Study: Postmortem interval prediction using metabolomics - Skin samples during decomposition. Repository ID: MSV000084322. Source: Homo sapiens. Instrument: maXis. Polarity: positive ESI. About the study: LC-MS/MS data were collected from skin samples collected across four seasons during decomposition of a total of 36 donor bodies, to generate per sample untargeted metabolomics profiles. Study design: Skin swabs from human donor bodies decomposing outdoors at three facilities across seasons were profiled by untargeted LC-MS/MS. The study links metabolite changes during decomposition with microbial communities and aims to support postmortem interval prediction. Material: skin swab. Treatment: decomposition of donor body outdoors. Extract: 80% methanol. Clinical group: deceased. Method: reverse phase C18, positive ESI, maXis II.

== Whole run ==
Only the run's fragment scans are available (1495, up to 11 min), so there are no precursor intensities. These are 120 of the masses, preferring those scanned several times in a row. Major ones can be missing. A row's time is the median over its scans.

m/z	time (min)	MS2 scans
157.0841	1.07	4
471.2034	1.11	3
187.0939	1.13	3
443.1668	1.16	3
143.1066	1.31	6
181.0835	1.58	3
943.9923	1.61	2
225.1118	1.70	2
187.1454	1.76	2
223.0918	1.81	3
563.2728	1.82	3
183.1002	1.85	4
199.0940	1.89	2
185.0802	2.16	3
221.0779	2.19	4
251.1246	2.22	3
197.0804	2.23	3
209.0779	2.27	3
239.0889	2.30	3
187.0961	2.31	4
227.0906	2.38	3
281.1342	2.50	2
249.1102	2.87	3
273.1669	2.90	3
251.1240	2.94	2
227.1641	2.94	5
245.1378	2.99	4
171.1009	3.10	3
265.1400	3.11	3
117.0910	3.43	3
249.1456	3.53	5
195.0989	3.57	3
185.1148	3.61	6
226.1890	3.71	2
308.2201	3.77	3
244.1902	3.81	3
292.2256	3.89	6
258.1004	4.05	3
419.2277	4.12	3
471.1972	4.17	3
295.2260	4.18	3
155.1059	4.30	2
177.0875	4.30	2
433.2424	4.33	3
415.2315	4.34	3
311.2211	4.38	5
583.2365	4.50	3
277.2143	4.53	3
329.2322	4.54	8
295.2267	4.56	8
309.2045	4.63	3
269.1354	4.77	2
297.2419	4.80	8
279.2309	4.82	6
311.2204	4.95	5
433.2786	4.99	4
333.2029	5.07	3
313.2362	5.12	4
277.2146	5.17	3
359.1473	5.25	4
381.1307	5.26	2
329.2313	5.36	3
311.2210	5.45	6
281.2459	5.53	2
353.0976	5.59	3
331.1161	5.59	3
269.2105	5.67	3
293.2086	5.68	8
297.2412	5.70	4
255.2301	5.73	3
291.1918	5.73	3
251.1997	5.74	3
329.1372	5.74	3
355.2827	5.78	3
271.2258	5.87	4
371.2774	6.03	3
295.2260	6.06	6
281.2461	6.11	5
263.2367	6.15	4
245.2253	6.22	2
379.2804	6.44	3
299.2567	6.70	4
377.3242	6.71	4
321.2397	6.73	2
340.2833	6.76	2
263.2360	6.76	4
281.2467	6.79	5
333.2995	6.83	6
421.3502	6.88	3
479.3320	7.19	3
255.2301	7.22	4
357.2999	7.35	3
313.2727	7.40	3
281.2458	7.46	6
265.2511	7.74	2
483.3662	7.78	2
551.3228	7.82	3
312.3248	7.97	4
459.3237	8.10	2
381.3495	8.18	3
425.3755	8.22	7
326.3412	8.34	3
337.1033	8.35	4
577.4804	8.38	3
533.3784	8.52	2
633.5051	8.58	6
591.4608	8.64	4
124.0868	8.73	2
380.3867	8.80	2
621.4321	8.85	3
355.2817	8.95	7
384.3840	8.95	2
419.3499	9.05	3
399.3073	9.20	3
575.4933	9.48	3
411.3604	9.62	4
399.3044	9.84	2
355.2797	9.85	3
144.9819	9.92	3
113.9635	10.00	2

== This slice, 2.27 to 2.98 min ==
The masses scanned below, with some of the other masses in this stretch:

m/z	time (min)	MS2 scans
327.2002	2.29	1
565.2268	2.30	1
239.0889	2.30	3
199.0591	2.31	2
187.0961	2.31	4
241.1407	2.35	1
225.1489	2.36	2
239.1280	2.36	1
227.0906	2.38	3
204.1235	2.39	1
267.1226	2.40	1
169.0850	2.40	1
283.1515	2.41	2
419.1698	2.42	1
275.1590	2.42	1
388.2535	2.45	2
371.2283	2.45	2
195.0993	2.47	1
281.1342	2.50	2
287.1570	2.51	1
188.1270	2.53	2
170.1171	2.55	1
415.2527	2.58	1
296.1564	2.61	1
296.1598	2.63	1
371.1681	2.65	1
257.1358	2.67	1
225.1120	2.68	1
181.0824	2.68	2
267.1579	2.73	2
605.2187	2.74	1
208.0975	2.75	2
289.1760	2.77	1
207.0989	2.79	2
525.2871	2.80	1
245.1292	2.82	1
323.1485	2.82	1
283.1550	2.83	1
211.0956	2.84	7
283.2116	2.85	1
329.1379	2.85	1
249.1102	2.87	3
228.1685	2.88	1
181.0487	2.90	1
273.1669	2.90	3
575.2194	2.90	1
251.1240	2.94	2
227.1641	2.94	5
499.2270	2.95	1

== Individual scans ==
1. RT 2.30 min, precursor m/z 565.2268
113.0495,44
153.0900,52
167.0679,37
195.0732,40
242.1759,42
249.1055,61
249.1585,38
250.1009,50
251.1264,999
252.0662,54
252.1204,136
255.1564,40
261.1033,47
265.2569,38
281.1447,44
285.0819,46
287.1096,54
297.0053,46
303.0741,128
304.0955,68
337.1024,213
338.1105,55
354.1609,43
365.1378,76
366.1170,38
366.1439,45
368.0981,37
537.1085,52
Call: Fragments: 242.1759 C13H24NO3+, 113.0495 C5H6FN2+. C32H32F3N2O4+ fits the precursor's mass; [M+H]+ of C32H31F3N2O4. Structure not assigned.

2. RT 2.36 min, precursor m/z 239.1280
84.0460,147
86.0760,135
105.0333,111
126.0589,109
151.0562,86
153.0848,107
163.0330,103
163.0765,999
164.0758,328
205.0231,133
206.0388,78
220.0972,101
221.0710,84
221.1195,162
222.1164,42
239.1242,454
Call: Losses from the precursor: H2O to 221.1195. Ion C13H19O4+, likely [M+H]+ of C13H18O4; structure open. A better scan would help confirm this. Estimated probability 0.92.

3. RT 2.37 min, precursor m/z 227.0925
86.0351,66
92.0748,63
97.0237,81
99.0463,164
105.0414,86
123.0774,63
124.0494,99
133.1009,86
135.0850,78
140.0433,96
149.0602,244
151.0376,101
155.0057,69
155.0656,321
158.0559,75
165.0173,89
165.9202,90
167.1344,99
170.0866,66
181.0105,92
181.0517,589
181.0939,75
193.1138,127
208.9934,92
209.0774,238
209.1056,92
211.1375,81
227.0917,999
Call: Losses from the precursor: C2H6O to 181.0517. Composition C11H15O5+; not identified further. A better scan would help confirm this.

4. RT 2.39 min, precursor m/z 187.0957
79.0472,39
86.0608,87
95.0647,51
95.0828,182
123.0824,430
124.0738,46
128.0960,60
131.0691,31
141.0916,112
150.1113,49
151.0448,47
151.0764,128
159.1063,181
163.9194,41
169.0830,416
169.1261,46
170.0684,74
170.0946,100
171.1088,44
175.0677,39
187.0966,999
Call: Losses from the precursor: 2 H2O to 151.0764, CH2O2 to 141.0916. Composition C9H15O4+; not identified further. A better scan would help confirm this.

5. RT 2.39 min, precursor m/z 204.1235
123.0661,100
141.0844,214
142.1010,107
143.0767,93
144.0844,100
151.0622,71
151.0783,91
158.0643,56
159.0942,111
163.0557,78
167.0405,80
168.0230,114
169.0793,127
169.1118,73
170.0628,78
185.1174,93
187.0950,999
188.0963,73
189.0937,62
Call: Ion C9H18NO4+, likely [M+NH4]+ of C9H14O4; structure open. A better scan would help confirm this. Estimated probability 0.90.

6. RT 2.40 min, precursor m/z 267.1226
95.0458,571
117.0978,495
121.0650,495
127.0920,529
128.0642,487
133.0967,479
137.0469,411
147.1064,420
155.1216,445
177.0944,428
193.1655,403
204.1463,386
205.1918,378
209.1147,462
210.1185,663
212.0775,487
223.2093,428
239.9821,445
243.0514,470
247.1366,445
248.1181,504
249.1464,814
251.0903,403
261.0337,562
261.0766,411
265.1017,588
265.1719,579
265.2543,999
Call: Losses from the precursor: C6H10O4 to 121.0650. Ion formula probably C14H19O5+. A better scan would help confirm this.

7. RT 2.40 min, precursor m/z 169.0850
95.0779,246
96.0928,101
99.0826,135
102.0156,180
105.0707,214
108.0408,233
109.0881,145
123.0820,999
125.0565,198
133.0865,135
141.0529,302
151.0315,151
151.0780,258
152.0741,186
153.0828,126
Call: Losses from the precursor: C2H4 to 141.0529, CH2O2 + H2O to 105.0707. Peaks explained: 141.0529 C7H9O3+, 123.0820 C8H11O+, 105.0707 C8H9+. Ion C9H13O3+, likely [M+H]+ of C9H12O3; structure open.

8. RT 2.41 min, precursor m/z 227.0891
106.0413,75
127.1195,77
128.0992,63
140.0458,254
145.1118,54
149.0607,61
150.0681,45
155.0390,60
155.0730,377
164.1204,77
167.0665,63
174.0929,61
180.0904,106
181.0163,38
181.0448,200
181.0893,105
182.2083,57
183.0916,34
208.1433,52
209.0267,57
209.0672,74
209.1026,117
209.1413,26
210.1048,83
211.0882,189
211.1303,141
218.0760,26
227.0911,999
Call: Composition C11H15O5+; not identified further. A better scan would help confirm this.

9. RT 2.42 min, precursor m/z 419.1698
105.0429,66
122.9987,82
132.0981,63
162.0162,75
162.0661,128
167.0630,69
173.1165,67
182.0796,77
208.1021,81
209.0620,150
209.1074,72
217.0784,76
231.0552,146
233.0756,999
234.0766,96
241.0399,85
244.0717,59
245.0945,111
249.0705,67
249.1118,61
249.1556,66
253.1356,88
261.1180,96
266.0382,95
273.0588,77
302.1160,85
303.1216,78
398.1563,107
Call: Formula: undetermined. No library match.

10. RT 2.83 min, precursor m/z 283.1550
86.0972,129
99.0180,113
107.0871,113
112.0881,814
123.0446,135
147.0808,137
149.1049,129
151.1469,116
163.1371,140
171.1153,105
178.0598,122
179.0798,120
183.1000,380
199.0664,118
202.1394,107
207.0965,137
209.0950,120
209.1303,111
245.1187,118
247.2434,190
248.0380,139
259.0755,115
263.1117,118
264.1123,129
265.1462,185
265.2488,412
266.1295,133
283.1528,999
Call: Losses from the precursor: NH3 to 266.1295, H2O to 265.1462. Low-mass fragments fit 107.0871 C8H11+, 86.0972 C5H12N+. Formula: undetermined. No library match.

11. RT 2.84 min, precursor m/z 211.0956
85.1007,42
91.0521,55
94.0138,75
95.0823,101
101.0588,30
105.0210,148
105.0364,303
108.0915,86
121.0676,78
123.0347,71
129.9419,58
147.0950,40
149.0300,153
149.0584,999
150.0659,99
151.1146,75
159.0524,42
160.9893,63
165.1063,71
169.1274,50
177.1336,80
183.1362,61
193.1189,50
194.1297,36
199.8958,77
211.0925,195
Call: [M+H]+ of C11H14O4, probably 2-(2-Hydroxyethoxy)ethyl benzoate, O=C(OCCOCCO)c1ccccc1. Estimated probability 0.77. Class: Benzene and substituted derivatives. A better scan would help confirm this.
Chance of each structure for C11H14O4 [M+H]+: 2-(2-Hydroxyethoxy)ethyl benzoate, O=C(OCCOCCO)c1ccccc1: 0.77; none of these: 0.23

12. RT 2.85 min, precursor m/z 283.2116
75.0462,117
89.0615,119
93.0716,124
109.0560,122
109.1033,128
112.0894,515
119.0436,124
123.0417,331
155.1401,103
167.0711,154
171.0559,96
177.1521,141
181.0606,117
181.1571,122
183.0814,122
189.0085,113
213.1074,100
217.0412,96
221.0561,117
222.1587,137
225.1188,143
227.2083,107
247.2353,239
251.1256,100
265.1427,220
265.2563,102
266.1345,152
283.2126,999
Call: Losses from the precursor: HCl to 247.2353. Low-mass fragments fit 93.0716 C7H9+. Formula: undetermined. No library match.

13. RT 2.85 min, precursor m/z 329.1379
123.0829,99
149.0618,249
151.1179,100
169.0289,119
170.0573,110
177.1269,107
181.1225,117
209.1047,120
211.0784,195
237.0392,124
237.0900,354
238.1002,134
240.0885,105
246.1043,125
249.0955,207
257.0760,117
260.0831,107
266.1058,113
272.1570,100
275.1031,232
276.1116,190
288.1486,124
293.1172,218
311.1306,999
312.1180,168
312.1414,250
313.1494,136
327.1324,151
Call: Losses from the precursor: H2O to 311.1306, 2 H2O to 293.1172. Assigned ions: 311.1306 C19H19O4+, 293.1172 C19H17O3+, 237.0900 C16H13O2+. Ion formula probably C19H21O5+. Estimated probability 0.61.

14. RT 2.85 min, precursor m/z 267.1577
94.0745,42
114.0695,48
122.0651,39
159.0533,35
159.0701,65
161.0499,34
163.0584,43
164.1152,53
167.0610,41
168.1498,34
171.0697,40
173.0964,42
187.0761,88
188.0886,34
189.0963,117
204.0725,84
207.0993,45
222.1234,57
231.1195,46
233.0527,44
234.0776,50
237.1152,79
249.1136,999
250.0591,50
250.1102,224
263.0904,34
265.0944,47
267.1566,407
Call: Ion formula probably C15H23O4+. A better scan would help confirm this. Much of the strong signal is not assigned to this ion.

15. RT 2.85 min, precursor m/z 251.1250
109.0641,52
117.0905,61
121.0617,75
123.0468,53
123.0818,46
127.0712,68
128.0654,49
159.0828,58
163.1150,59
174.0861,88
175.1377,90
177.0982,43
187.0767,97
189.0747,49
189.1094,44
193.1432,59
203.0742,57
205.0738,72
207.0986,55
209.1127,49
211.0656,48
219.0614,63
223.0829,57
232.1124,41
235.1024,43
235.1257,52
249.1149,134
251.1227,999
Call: Ion formula probably C12H20NaO4+. This spectrum alone may not be enough to confirm it.

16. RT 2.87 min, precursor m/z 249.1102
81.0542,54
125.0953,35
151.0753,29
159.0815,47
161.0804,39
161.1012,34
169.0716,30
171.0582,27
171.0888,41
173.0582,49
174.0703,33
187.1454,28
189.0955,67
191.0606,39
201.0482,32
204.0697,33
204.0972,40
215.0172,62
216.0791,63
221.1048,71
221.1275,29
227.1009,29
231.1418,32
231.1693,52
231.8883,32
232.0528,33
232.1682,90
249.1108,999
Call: Ion formula probably C14H17O4+. A better scan would help confirm this.

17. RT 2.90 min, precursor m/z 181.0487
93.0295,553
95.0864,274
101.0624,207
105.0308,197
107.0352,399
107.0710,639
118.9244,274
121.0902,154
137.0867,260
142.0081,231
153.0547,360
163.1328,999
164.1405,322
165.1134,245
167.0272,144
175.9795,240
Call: Losses from the precursor: CO to 153.0547. Formula: undetermined. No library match.

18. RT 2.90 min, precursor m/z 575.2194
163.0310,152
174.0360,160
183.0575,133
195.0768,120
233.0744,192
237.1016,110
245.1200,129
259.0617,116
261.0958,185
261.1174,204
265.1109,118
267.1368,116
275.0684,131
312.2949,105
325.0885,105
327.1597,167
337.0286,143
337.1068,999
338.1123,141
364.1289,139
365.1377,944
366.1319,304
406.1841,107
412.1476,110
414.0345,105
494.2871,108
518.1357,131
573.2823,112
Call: Ion formula probably C31H36NaO9+. A better scan would help confirm this. Estimated probability 0.64.

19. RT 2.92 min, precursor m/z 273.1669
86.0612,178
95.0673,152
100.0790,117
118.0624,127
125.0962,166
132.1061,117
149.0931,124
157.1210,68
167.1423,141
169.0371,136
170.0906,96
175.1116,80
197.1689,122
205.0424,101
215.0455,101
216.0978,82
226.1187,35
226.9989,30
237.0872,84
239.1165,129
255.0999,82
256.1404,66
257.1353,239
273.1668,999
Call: Losses from the precursor: NH3 to 256.1404. Low-mass fragments fit 86.0612 C4H8NO+. Formula: undetermined. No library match.

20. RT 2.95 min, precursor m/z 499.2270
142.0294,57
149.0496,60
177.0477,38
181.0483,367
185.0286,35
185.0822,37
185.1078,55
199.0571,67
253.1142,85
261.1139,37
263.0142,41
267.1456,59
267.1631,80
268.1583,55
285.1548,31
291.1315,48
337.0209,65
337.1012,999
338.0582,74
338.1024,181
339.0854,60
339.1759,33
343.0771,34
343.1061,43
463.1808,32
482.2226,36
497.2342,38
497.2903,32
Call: Ion formula probably C26H36NaO8+. This ion alone may not settle the call. Estimated probability 0.66.

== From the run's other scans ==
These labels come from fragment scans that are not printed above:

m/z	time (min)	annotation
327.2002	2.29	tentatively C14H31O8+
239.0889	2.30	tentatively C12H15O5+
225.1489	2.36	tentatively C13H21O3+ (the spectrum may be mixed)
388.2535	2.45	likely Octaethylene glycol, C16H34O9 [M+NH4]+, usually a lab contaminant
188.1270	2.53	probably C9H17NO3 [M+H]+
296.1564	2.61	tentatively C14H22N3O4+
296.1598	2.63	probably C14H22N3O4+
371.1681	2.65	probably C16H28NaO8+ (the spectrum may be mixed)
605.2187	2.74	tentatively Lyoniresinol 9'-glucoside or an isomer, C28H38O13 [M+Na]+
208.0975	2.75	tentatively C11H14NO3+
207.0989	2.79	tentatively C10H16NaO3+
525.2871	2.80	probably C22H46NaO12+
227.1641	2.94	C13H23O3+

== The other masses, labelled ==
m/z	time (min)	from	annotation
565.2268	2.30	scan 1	probably C32H31F3N2O4 [M+H]+
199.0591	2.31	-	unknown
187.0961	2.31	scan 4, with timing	probably [M+H]+ of the molecule that gives 204.1235 (C9H14O4)
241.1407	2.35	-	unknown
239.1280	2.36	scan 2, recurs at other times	probably C13H18O4 [M+H]+ (perhaps background, or a peak's tail)
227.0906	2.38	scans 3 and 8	probably C11H15O5+
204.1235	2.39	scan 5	probably C9H14O4 [M+NH4]+
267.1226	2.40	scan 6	tentatively C14H19O5+
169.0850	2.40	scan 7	probably C9H12O3 [M+H]+
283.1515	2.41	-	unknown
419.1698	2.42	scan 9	unknown
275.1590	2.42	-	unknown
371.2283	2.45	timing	probably [M+H]+ of the molecule that gives 388.2535 (likely Octaethylene glycol), usually a lab contaminant
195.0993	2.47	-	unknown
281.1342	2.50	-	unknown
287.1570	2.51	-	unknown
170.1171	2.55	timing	probably [M+H-H2O]+ of the molecule that gives 188.1270 (C9H17NO3)
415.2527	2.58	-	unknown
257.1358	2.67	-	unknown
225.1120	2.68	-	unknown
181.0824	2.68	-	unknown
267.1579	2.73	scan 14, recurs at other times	tentatively C15H23O4+ (the spectrum may be mixed) (perhaps background, or a peak's tail)
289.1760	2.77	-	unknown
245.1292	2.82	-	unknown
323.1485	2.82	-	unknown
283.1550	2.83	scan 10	unknown
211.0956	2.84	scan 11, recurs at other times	likely 2-(2-Hydroxyethoxy)ethyl benzoate, C11H14O4 [M+H]+, usually a lab contaminant (perhaps background, or a peak's tail)
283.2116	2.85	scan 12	unknown
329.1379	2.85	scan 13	tentatively C19H21O5+
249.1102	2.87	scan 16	tentatively C14H17O4+
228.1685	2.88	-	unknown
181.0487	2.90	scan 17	unknown
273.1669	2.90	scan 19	unknown
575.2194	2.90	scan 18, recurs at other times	tentatively C31H36NaO9+ (perhaps background, or a peak's tail)
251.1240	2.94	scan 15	tentatively C12H20NaO4+
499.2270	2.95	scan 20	tentatively C26H36NaO8+

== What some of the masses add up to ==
- At 2.39 min, 2 masses probably come from one molecule, C9H14O4: 204.1235 [M+NH4]+ and 187.0961 [M+H]+.
- At 2.45 min, 2 masses probably come from one molecule, likely Octaethylene glycol (C16H34O9), usually a lab contaminant: 388.2535 [M+NH4]+ and 371.2283 [M+H]+.
- At 2.53 min, 2 masses probably come from one molecule, C9H17NO3: 188.1270 [M+H]+ and 170.1171 [M+H-H2O]+.